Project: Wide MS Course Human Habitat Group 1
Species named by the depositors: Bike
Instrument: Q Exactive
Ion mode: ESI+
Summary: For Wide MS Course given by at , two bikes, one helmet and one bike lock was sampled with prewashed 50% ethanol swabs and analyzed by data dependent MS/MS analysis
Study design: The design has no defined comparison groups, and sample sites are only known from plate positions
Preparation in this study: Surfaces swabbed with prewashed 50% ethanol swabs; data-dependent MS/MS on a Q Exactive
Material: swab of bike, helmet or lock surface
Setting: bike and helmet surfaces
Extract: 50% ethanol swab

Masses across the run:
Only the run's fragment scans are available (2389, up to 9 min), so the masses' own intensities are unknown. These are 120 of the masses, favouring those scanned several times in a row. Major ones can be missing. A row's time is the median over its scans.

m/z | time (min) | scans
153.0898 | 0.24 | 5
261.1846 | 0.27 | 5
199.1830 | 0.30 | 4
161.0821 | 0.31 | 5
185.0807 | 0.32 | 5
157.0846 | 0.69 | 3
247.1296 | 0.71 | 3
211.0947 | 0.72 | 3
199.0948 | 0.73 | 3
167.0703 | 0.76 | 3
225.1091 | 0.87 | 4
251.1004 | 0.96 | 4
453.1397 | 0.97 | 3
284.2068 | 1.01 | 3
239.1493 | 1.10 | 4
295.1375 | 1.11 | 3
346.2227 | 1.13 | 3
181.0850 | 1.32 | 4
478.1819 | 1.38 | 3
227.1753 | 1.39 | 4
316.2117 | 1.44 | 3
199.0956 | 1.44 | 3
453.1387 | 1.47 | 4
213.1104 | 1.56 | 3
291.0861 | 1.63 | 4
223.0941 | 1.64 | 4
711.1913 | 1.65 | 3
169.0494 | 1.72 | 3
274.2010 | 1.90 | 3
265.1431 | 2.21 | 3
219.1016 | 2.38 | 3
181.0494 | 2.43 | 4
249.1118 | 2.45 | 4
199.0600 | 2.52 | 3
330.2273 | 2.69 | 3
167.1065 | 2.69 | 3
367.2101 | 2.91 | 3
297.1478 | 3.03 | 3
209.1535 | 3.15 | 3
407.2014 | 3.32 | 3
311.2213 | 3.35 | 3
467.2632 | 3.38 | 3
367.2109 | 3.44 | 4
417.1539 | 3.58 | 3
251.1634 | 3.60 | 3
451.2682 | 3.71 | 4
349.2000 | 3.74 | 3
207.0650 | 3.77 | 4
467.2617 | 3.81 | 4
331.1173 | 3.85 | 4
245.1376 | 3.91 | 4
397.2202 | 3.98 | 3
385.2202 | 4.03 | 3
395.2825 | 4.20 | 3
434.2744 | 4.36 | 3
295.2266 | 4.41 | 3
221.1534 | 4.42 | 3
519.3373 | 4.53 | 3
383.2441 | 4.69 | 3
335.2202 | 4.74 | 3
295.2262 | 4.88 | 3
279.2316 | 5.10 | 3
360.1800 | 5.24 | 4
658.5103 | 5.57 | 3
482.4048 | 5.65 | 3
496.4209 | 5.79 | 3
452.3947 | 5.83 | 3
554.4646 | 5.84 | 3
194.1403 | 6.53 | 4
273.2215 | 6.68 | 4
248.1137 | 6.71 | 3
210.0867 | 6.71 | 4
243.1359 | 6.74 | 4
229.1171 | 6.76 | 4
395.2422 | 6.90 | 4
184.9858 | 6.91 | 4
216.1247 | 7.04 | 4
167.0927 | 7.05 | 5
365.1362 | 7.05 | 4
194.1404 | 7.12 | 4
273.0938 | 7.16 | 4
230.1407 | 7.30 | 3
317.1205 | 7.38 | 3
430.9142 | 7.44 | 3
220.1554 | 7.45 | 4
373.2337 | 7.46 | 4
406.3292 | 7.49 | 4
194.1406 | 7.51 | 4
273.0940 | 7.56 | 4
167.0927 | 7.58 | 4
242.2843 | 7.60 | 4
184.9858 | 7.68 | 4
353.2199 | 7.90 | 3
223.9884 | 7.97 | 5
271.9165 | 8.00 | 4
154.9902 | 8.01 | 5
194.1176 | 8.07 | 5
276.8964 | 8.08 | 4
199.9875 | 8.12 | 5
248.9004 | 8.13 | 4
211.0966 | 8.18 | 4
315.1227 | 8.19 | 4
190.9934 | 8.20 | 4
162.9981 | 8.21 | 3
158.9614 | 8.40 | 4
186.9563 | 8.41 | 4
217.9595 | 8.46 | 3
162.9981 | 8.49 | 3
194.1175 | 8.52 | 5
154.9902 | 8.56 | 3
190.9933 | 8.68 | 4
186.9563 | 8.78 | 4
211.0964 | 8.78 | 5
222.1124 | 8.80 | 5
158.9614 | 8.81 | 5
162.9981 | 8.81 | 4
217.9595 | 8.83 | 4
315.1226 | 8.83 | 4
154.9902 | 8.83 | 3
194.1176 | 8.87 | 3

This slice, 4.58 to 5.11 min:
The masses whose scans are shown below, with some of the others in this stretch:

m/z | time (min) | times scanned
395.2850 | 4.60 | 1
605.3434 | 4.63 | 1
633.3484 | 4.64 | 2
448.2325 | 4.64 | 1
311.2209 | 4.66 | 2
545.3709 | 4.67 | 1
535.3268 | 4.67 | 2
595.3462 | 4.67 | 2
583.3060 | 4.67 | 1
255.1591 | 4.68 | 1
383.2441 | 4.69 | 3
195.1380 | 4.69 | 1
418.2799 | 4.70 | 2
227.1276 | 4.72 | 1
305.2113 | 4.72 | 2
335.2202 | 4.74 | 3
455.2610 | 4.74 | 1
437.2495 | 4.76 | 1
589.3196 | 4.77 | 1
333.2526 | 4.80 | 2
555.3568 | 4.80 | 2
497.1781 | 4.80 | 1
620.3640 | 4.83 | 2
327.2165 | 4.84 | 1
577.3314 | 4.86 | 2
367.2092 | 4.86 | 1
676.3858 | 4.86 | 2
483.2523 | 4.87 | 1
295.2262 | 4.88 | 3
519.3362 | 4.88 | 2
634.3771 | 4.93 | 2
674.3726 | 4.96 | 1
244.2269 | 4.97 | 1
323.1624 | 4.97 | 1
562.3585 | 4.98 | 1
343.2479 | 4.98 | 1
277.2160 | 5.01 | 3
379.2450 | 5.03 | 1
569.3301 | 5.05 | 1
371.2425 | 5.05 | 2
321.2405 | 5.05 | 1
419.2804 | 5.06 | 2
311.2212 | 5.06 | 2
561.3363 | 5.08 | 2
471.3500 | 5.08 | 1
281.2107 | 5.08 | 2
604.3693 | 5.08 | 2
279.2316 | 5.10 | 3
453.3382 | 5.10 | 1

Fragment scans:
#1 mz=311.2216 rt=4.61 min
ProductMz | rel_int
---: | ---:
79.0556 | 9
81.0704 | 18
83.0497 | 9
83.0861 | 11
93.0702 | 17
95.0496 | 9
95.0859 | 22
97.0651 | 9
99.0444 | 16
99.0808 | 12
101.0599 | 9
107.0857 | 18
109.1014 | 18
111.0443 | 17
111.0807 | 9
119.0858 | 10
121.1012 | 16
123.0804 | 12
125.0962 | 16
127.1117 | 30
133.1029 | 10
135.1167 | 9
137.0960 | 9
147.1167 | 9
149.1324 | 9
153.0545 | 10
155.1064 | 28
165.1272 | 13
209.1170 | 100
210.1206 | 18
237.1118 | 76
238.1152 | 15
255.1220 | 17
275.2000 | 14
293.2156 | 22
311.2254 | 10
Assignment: Ion formula C18H31O4+; adduct and structure open.
Annotated peaks:
81.0704 C6H9+
83.0497 C5H7O+
83.0861 C6H11+
93.0702 C7H9+
95.0496 C6H7O+
95.0859 C7H11+
97.0651 C6H9O+
99.0444 C5H7O2+
99.0808 C6H11O+
101.0599 C5H9O2+
107.0857 C8H11+
109.1014 C8H13+
111.0443 C6H7O2+
111.0807 C7H11O+
119.0858 C9H11+
121.1012 C9H13+
127.1117 C8H15O+
135.1167 C10H15+
137.0960 C9H13O+
147.1167 C11H15+
149.1324 C11H17+
153.0545 C8H9O3+
155.1064 C9H15O2+
165.1272 C11H17O+
209.1170 C12H17O3+
275.2000 C18H27O2+ (loss of 2 H2O)
311.2254 C18H31O4+ (precursor)

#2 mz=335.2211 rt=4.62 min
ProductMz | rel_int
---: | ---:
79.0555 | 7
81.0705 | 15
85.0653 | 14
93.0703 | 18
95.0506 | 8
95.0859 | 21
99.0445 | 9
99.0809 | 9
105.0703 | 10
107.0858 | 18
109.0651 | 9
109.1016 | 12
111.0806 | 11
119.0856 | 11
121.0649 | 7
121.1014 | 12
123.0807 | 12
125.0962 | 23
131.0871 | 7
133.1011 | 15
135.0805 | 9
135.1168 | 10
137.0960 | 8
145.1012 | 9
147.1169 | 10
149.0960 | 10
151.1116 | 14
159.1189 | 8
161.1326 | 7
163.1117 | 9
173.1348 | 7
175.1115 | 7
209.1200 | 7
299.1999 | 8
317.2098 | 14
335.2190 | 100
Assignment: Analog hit: FA 18:3;O2 | [M+H-H2O]+ | delta +42.0106 | +C2H2O. Ion formula C20H31O4+. The scaffold is a hypothesis.
Annotated peaks:
81.0705 C6H9+
85.0653 C5H9O+
93.0703 C7H9+
95.0859 C7H11+
99.0445 C5H7O2+
105.0703 C8H9+
107.0858 C8H11+
109.0651 C7H9O+
109.1016 C8H13+
111.0806 C7H11O+
119.0856 C9H11+
121.0649 C8H9O+
121.1014 C9H13+
133.1011 C10H13+
135.1168 C10H15+
137.0960 C9H13O+
145.1012 C11H13+
147.1169 C11H15+
149.0960 C10H13O+
151.1116 C10H15O+
163.1117 C11H15O+
175.1115 C12H15O+
317.2098 C20H29O3+ (loss of H2O)
335.2190 C20H31O4+ (precursor)

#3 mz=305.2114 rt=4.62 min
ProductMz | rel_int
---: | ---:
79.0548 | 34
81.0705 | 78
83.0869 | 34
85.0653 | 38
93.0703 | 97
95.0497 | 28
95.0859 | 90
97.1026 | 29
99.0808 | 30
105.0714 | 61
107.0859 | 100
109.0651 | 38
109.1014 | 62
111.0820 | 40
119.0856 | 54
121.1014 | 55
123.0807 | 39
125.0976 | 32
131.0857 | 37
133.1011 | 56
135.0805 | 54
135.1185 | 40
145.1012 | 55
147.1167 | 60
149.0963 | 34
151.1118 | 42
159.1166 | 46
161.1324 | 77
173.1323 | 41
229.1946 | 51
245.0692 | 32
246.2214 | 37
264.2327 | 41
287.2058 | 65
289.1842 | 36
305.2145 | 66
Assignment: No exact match. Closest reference: FA 18:4;O ([M+H-H2O]+ 275.2006), shifted by +30.0106 (+CH2O). Ion formula C19H29O3+. The scaffold is a hypothesis.
Annotated peaks:
79.0548 C6H7+
81.0705 C6H9+
85.0653 C5H9O+
93.0703 C7H9+
95.0497 C6H7O+
95.0859 C7H11+
99.0808 C6H11O+
107.0859 C8H11+
109.0651 C7H9O+
109.1014 C8H13+
119.0856 C9H11+
121.1014 C9H13+
131.0857 C10H11+
133.1011 C10H13+
145.1012 C11H13+
147.1167 C11H15+
149.0963 C10H13O+
151.1118 C10H15O+
159.1166 C12H15+
161.1324 C12H17+
173.1323 C13H17+
229.1946 C17H25+ (loss of C2H4O3)
305.2145 C19H29O3+ (precursor)

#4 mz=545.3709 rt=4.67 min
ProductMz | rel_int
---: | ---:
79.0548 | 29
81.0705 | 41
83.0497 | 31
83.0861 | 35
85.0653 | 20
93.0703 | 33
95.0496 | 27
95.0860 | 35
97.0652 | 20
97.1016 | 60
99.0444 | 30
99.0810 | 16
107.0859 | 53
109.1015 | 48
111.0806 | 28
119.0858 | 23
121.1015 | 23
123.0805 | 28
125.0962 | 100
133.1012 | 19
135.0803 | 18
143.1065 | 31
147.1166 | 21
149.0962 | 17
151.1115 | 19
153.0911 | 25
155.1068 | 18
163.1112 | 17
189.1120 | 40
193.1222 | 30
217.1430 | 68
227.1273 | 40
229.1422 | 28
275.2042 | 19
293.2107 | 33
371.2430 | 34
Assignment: Small ions: 155.1068 C9H15O2+, 149.0962 C10H13O+, 147.1166 C11H15+, 133.1012 C10H13+, 121.1015 C9H13+, 119.0858 C9H11+, 111.0806 C7H11O+, 109.1015 C8H13+, 107.0859 C8H11+, 99.0810 C6H11O+, 99.0444 C5H7O2+, 97.1016 C7H13+, 97.0652 C6H9O+, 95.0860 C7H11+, 95.0496 C6H7O+, 93.0703 C7H9+, 85.0653 C5H9O+, 83.0861 C6H11+, 83.0497 C5H7O+, 81.0705 C6H9+, 79.0548 C6H7+. Formula: undetermined. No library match.

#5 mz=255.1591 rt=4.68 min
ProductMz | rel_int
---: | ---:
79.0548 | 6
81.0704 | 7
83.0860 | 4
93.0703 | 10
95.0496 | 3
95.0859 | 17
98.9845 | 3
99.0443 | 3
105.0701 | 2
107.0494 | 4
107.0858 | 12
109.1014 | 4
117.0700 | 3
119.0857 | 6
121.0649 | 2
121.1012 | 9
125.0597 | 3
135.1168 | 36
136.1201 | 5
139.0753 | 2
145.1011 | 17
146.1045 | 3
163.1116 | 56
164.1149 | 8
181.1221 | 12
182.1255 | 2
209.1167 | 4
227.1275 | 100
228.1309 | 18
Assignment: C14H23O4+; most likely C14H22O4 as [M+H]+. No structure assigned.
Annotated peaks:
79.0548 C6H7+
81.0704 C6H9+
83.0860 C6H11+
93.0703 C7H9+
95.0859 C7H11+
107.0858 C8H11+
119.0857 C9H11+
121.1012 C9H13+
135.1168 C10H15+
145.1011 C11H13+
163.1116 C11H15O+ (loss of C3H8O3)
181.1221 C11H17O2+ (loss of C3H6O2)
209.1167 C12H17O3+ (loss of C2H6O)
227.1275 C12H19O4+ (loss of C2H4)

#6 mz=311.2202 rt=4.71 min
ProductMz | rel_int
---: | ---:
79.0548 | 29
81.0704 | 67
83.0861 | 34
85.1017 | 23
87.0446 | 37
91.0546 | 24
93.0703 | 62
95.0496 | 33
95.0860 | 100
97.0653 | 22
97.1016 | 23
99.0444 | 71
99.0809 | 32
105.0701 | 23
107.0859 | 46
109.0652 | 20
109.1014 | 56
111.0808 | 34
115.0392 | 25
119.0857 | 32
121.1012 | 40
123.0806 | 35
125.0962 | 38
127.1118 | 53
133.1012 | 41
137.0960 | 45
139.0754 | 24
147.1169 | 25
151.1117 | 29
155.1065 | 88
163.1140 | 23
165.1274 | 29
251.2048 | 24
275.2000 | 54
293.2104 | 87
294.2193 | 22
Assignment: Ion formula C18H31O4+; adduct and structure open.
Annotated peaks:
79.0548 C6H7+
81.0704 C6H9+
83.0861 C6H11+
85.1017 C6H13+
87.0446 C4H7O2+
91.0546 C7H7+
93.0703 C7H9+
95.0496 C6H7O+
95.0860 C7H11+
97.0653 C6H9O+
97.1016 C7H13+
99.0444 C5H7O2+
99.0809 C6H11O+
105.0701 C8H9+
107.0859 C8H11+
109.0652 C7H9O+
109.1014 C8H13+
111.0808 C7H11O+
115.0392 C5H7O3+
119.0857 C9H11+
121.1012 C9H13+
127.1118 C8H15O+
133.1012 C10H13+
137.0960 C9H13O+
139.0754 C8H11O2+
147.1169 C11H15+
151.1117 C10H15O+
155.1065 C9H15O2+
165.1274 C11H17O+
275.2000 C18H27O2+ (loss of 2 H2O)
293.2104 C18H29O3+ (loss of H2O)
294.2193 C18H30O3+•

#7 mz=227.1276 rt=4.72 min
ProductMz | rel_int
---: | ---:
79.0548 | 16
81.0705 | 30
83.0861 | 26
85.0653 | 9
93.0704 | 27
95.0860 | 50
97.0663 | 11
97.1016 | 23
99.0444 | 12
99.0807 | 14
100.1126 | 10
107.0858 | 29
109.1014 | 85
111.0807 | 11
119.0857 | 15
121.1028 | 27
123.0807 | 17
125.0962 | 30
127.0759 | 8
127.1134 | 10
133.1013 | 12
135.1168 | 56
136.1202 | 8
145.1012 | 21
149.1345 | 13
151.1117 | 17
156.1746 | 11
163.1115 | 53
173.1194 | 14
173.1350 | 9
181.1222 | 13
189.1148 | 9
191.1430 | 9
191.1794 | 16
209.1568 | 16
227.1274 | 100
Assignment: Ion formula C12H19O4+; adduct and structure open.
Annotated peaks:
79.0548 C6H7+
81.0705 C6H9+
83.0861 C6H11+
85.0653 C5H9O+
93.0704 C7H9+
95.0860 C7H11+
97.1016 C7H13+
99.0444 C5H7O2+
99.0807 C6H11O+
107.0858 C8H11+
109.1014 C8H13+
111.0807 C7H11O+
119.0857 C9H11+
127.0759 C7H11O2+
133.1013 C10H13+ (loss of C2H6O4)
135.1168 C10H15+ (loss of C2H4O4)
145.1012 C11H13+
151.1117 C10H15O+ (loss of C2H4O3)
163.1115 C11H15O+ (loss of CH2O2 + H2O)
181.1222 C11H17O2+ (loss of CH2O2)
227.1274 C12H19O4+ (precursor)

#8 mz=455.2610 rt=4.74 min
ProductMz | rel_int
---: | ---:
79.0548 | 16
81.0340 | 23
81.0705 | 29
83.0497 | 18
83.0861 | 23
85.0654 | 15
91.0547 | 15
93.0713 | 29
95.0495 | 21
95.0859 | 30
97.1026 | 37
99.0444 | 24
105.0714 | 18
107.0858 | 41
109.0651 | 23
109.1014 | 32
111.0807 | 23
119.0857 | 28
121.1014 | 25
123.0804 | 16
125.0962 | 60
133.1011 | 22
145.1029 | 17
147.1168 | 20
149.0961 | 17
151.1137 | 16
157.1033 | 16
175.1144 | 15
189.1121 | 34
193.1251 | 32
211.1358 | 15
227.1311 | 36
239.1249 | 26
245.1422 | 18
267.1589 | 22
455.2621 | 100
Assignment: Small ions: 149.0961 C10H13O+, 147.1168 C11H15+, 133.1011 C10H13+, 121.1014 C9H13+, 119.0857 C9H11+, 111.0807 C7H11O+, 109.1014 C8H13+, 109.0651 C7H9O+, 107.0858 C8H11+, 99.0444 C5H7O2+, 95.0859 C7H11+, 95.0495 C6H7O+, 91.0547 C7H7+, 85.0654 C5H9O+, 83.0861 C6H11+, 83.0497 C5H7O+, 81.0705 C6H9+, 81.0340 C5H5O+, 79.0548 C6H7+. Commonly read as 91.0547 (benzyl or tropylium), though other structures fit. Formula: undetermined. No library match.

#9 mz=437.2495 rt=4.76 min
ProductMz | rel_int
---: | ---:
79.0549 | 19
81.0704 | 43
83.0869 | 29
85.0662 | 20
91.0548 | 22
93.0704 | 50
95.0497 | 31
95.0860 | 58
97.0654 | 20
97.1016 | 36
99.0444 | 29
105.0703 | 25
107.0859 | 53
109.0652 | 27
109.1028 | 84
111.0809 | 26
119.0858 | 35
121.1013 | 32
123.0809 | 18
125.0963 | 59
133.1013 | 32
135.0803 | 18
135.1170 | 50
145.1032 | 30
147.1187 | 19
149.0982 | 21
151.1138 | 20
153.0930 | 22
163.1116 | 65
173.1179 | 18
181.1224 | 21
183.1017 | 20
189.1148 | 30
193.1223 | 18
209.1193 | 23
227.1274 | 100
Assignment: Small ions: 173.1179 C9H17O3+, 135.1170 C10H15+, 133.1013 C10H13+, 121.1013 C9H13+, 119.0858 C9H11+, 111.0809 C7H11O+, 109.0652 C7H9O+, 107.0859 C8H11+, 105.0703 C8H9+, 99.0444 C5H7O2+, 97.1016 C7H13+, 97.0654 C6H9O+, 95.0860 C7H11+, 95.0497 C6H7O+, 93.0704 C7H9+, 91.0548 C7H7+, 81.0704 C6H9+, 79.0549 C6H7+. Commonly read as 91.0548 (benzyl or tropylium), though other structures fit. Formula: undetermined. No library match.

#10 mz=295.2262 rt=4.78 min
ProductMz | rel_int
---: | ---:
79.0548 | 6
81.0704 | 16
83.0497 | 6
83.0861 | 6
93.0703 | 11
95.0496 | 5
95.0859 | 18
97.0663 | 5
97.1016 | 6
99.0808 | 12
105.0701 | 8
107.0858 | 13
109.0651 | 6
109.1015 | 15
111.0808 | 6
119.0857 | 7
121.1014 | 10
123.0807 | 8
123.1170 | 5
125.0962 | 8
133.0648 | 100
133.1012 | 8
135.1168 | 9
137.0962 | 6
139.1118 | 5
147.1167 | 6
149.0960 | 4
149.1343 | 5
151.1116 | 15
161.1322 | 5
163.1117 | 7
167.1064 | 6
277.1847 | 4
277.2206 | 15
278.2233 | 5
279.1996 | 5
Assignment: C18H31O3+; most likely C18H30O3 as [M+H]+. No structure assigned.
Annotated peaks:
79.0548 C6H7+
81.0704 C6H9+
83.0497 C5H7O+
83.0861 C6H11+
93.0703 C7H9+
95.0496 C6H7O+
95.0859 C7H11+
97.1016 C7H13+
99.0808 C6H11O+
105.0701 C8H9+
107.0858 C8H11+
109.0651 C7H9O+
109.1015 C8H13+
111.0808 C7H11O+
119.0857 C9H11+
121.1014 C9H13+
123.1170 C9H15+
133.0648 C9H9O+
133.1012 C10H13+
135.1168 C10H15+
137.0962 C9H13O+
139.1118 C9H15O+
147.1167 C11H15+
149.0960 C10H13O+
151.1116 C10H15O+
161.1322 C12H17+
163.1117 C11H15O+
167.1064 C10H15O2+

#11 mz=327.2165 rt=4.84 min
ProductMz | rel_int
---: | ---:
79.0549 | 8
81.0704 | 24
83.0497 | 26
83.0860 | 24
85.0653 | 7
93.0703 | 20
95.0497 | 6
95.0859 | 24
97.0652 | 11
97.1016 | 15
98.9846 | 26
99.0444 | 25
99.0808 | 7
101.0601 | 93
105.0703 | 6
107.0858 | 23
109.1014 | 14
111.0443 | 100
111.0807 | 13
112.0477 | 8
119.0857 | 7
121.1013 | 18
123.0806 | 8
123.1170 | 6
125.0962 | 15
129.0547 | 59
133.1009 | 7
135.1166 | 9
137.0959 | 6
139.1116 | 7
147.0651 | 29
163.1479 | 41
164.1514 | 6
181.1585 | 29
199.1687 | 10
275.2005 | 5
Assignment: Ion formula probably C18H31O5+.
Annotated peaks:
79.0549 C6H7+
81.0704 C6H9+
83.0497 C5H7O+
83.0860 C6H11+
85.0653 C5H9O+
93.0703 C7H9+
95.0497 C6H7O+
95.0859 C7H11+
97.0652 C6H9O+
97.1016 C7H13+
99.0444 C5H7O2+
99.0808 C6H11O+
101.0601 C5H9O2+
105.0703 C8H9+
107.0858 C8H11+
109.1014 C8H13+
111.0443 C6H7O2+
111.0807 C7H11O+
119.0857 C9H11+
121.1013 C9H13+
123.1170 C9H15+
129.0547 C6H9O3+
133.1009 C10H13+
135.1166 C10H15+
137.0959 C9H13O+
139.1116 C9H15O+
147.0651 C6H11O4+
163.1479 C12H19+
181.1585 C12H21O+
199.1687 C12H23O2+

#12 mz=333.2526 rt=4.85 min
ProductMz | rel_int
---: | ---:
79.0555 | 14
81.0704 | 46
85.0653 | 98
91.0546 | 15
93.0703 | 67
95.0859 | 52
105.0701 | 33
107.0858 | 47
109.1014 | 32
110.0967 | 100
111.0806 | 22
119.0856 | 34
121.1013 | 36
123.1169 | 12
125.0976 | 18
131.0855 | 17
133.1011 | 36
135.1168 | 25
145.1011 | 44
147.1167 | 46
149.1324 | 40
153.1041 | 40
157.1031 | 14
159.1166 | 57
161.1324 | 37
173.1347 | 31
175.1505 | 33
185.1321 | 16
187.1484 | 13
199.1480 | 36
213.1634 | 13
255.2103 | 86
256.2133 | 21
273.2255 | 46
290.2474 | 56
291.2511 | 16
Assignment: Precursor loses HNCO to 290.2474. Small ions: 161.1324 C12H17+, 159.1166 C12H15+, 149.1324 C11H17+, 147.1167 C11H15+, 145.1011 C11H13+, 135.1168 C10H15+, 133.1011 C10H13+, 131.0855 C10H11+, 123.1169 C9H15+, 121.1013 C9H13+, 119.0856 C9H11+, 111.0806 C7H11O+, 110.0967 C7H12N+, 109.1014 C8H13+, 107.0858 C8H11+, 105.0701 C8H9+, 95.0859 C7H11+, 93.0703 C7H9+, 91.0546 C7H7+, 85.0653 C5H9O+, 81.0704 C6H9+. Commonly read as 91.0546 (benzyl or tropylium), though other structures fit. Tentative formulas, best first: C20H33N2O2+, score 0.29. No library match.

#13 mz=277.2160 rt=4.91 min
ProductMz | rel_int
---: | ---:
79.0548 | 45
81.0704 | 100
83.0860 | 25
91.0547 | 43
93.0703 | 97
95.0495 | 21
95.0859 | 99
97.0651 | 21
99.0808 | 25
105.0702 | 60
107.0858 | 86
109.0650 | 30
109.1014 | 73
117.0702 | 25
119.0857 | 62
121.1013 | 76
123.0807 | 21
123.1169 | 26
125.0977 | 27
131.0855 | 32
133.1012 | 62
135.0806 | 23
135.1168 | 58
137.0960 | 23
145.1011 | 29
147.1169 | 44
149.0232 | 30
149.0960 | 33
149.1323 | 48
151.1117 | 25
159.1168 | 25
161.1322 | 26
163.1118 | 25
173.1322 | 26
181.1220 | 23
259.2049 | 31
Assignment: Level 3: C18H28O2 | [M+H]+ | FA 18:4 or isomer. Double-bond position and branching are not determined.
Annotated peaks:
79.0548 C6H7+
81.0704 C6H9+
83.0860 C6H11+
91.0547 C7H7+
93.0703 C7H9+
95.0495 C6H7O+
95.0859 C7H11+
97.0651 C6H9O+
99.0808 C6H11O+
105.0702 C8H9+
107.0858 C8H11+
109.0650 C7H9O+
109.1014 C8H13+
117.0702 C9H9+
119.0857 C9H11+
121.1013 C9H13+
123.1169 C9H15+
131.0855 C10H11+
133.1012 C10H13+
135.1168 C10H15+
137.0960 C9H13O+
145.1011 C11H13+
147.1169 C11H15+
149.0960 C10H13O+
149.1323 C11H17+
151.1117 C10H15O+
159.1168 C12H15+
161.1322 C12H17+
163.1118 C11H15O+
259.2049 C18H27O+ (loss of H2O)

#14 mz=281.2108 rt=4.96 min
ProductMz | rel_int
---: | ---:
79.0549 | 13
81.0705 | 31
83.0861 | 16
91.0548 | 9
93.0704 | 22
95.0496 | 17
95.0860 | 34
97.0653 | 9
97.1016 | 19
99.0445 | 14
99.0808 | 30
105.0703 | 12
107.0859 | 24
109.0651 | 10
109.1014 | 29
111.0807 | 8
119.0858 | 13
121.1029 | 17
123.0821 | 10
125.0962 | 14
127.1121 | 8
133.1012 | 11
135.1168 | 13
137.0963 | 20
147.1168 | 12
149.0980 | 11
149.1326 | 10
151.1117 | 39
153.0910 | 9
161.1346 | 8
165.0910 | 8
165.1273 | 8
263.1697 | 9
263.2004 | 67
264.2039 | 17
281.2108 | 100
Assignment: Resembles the [M+H]+ spectrum of 8-[3-oxo-2-[(E)-pent-2-enyl]cyclopenten-1-yl]octanoic acid (CCC=CCC1=C(CCCCCCCC(=O)O)CCC1=O, m/z 293.2111); the precursor differs by -C. Likely C17H28O3, observed as [M+H]+. The formula is firmer than the structure.
Annotated peaks:
79.0549 C6H7+
81.0705 C6H9+
83.0861 C6H11+
91.0548 C7H7+
93.0704 C7H9+
95.0496 C6H7O+
95.0860 C7H11+
97.0653 C6H9O+
97.1016 C7H13+
105.0703 C8H9+
107.0859 C8H11+
109.0651 C7H9O+
109.1014 C8H13+
111.0807 C7H11O+
119.0858 C9H11+
133.1012 C10H13+
135.1168 C10H15+
137.0963 C9H13O+
147.1168 C11H15+
149.1326 C11H17+
151.1117 C10H15O+
165.1273 C11H17O+
263.2004 C17H27O2+ (loss of H2O)
281.2108 C17H29O3+ (precursor)

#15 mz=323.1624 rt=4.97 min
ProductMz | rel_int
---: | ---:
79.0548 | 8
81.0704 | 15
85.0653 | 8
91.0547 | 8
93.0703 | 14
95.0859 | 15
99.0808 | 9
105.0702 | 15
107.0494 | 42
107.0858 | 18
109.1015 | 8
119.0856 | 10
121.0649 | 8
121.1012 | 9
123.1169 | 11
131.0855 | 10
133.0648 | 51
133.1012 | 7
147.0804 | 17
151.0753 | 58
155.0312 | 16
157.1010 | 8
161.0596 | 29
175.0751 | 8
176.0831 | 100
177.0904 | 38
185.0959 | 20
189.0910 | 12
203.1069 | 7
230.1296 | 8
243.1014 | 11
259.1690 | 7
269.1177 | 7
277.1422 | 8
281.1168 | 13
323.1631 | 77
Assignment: Precursor loses C3H6 to 281.1168. Small ions: 157.1010 C12H13+, 133.1012 C10H13+, 131.0855 C10H11+, 123.1169 C9H15+, 121.1012 C9H13+, 121.0649 C8H9O+, 119.0856 C9H11+, 109.1015 C8H13+, 107.0858 C8H11+, 107.0494 C7H7O+, 105.0702 C8H9+, 99.0808 C6H11O+, 95.0859 C7H11+, 93.0703 C7H9+, 91.0547 C7H7+, 85.0653 C5H9O+, 81.0704 C6H9+, 79.0548 C6H7+. Tentative formulas, best first: C14H28O6P+, score 0.15. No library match.

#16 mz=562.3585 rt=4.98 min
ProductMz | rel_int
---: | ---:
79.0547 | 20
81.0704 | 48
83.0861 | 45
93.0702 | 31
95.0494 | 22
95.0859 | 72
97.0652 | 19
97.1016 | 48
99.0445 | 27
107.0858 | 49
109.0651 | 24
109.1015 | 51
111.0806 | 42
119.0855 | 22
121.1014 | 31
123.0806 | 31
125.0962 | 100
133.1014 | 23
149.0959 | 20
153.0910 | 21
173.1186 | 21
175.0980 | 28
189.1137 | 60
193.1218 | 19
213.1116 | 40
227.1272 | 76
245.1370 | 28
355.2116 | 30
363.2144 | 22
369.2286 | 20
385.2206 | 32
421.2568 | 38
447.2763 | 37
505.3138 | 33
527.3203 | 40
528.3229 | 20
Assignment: Ion formula probably C28H52NO10+.
Annotated peaks:
79.0547 C6H7+
81.0704 C6H9+
83.0861 C6H11+
93.0702 C7H9+
95.0494 C6H7O+
95.0859 C7H11+
97.0652 C6H9O+
97.1016 C7H13+
99.0445 C5H7O2+
107.0858 C8H11+
109.0651 C7H9O+
109.1015 C8H13+
111.0806 C7H11O+
119.0855 C9H11+
121.1014 C9H13+
133.1014 C10H13+
149.0959 C10H13O+
153.0910 C9H13O2+
193.1218 C12H17O2+
213.1116 C11H17O4+
227.1272 C12H19O4+
355.2116 C19H31O6+
369.2286 C20H33O6+
385.2206 C20H33O7+
447.2763 C26H39O6+
527.3203 C28H47O9+ (loss of H2O + NH3)

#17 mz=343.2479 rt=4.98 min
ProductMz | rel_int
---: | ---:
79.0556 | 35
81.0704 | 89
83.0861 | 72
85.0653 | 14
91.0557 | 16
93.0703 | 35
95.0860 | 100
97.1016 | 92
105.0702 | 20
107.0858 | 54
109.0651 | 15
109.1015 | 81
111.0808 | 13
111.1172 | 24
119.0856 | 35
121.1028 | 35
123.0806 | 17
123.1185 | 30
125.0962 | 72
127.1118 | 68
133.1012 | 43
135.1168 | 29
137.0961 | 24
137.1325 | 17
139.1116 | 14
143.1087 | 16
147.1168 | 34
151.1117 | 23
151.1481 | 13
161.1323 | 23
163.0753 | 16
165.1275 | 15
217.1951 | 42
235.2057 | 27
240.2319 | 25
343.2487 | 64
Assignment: C19H35O5+; most likely C19H34O5 as [M+H]+. No structure assigned. A better scan would help confirm this.
Annotated peaks:
81.0704 C6H9+
83.0861 C6H11+
85.0653 C5H9O+
93.0703 C7H9+
95.0860 C7H11+
97.1016 C7H13+
105.0702 C8H9+
107.0858 C8H11+
109.0651 C7H9O+
109.1015 C8H13+
111.0808 C7H11O+
111.1172 C8H15+
119.0856 C9H11+
127.1118 C8H15O+
133.1012 C10H13+
135.1168 C10H15+
137.0961 C9H13O+
137.1325 C10H17+
139.1116 C9H15O+
147.1168 C11H15+
151.1117 C10H15O+
151.1481 C11H19+
161.1323 C12H17+
163.0753 C10H11O2+
165.1275 C11H17O+
217.1951 C16H25+
235.2057 C16H27O+
343.2487 C19H35O5+ (precursor)

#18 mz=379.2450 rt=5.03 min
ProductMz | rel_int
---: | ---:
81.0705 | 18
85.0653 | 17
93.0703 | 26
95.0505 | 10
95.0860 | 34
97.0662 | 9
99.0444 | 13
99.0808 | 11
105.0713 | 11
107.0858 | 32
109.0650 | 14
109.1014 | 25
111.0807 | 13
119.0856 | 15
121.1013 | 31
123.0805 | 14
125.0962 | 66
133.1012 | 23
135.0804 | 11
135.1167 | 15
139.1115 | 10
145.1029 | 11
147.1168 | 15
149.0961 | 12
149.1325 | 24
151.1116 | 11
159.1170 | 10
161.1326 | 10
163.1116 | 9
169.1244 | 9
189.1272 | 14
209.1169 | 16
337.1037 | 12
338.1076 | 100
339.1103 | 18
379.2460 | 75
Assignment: Small ions: 161.1326 C12H17+, 159.1170 C12H15+, 149.1325 C11H17+, 149.0961 C10H13O+, 147.1168 C11H15+, 135.1167 C10H15+, 133.1012 C10H13+, 121.1013 C9H13+, 119.0856 C9H11+, 111.0807 C7H11O+, 109.1014 C8H13+, 109.0650 C7H9O+, 107.0858 C8H11+, 99.0808 C6H11O+, 99.0444 C5H7O2+, 95.0860 C7H11+, 93.0703 C7H9+, 85.0653 C5H9O+, 81.0705 C6H9+. Formula: undetermined. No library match.

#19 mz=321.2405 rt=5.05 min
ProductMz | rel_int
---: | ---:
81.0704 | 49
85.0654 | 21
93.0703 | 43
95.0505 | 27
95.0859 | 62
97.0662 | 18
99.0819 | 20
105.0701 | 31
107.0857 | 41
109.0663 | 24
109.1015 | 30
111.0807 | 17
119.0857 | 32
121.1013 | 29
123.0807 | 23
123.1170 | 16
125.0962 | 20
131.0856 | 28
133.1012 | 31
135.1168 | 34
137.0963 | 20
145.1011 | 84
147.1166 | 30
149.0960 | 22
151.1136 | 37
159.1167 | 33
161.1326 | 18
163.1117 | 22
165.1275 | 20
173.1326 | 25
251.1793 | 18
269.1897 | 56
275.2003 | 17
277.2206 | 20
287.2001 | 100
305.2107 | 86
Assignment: C18H34NaO3+; most likely C18H34O3 as [M+Na]+. No structure assigned. Another ion of the same compound would help confirm this.
Annotated peaks:
81.0704 C6H9+
85.0654 C5H9O+
93.0703 C7H9+
95.0859 C7H11+
105.0701 C8H9+
107.0857 C8H11+
109.1015 C8H13+
111.0807 C7H11O+
119.0857 C9H11+
121.1013 C9H13+
123.1170 C9H15+
131.0856 C10H11+
133.1012 C10H13+
135.1168 C10H15+
137.0963 C9H13O+
145.1011 C11H13+
147.1166 C11H15+
149.0960 C10H13O+
159.1167 C12H15+
161.1326 C12H17+
163.1117 C11H15O+
165.1275 C11H17O+
173.1326 C13H17+

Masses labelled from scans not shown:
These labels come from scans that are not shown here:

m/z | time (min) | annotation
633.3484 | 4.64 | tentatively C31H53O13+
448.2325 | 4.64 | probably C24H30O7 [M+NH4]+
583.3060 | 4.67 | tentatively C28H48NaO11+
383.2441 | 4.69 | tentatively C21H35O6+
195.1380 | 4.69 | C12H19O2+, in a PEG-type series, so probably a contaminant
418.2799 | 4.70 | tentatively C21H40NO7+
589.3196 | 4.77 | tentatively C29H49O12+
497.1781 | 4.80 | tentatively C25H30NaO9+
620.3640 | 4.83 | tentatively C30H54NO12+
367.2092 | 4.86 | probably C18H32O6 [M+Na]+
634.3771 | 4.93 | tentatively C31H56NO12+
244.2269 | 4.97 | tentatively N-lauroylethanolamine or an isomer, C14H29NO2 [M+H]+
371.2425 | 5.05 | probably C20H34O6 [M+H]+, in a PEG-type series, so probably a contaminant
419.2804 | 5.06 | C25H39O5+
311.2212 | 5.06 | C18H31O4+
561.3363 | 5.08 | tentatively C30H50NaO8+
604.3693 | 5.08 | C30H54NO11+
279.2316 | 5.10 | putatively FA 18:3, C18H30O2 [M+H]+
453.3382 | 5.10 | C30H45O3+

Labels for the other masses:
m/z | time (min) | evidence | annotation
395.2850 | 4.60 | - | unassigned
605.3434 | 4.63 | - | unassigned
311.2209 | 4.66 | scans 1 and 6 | C18H31O4+
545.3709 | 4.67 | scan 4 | unassigned
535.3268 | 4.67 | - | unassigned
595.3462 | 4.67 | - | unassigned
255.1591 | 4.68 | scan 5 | probably C14H22O4 [M+H]+
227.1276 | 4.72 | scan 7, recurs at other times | C12H19O4+ (perhaps background, or a peak's tail)
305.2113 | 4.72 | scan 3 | C19H29O3+
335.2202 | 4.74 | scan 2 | C20H31O4+
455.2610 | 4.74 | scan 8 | unassigned
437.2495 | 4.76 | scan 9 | unassigned
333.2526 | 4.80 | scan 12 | unassigned
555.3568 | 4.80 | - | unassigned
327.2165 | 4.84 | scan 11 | tentatively C18H31O5+, in a PEG-type series, so probably a contaminant
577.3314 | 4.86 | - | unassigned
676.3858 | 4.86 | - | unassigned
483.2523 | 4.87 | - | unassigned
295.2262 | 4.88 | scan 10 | probably C18H30O3 [M+H]+
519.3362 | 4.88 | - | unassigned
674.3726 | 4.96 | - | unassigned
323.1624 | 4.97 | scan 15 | unassigned
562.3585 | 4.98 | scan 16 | tentatively C28H52NO10+
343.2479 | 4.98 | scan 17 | probably C19H34O5 [M+H]+
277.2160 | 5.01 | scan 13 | tentatively FA 18:4 or an isomer, C18H28O2 [M+H]+
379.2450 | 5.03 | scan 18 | unassigned
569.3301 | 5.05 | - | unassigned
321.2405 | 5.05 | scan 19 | probably C18H34O3 [M+Na]+
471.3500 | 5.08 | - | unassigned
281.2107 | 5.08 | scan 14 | probably C17H28O3 [M+H]+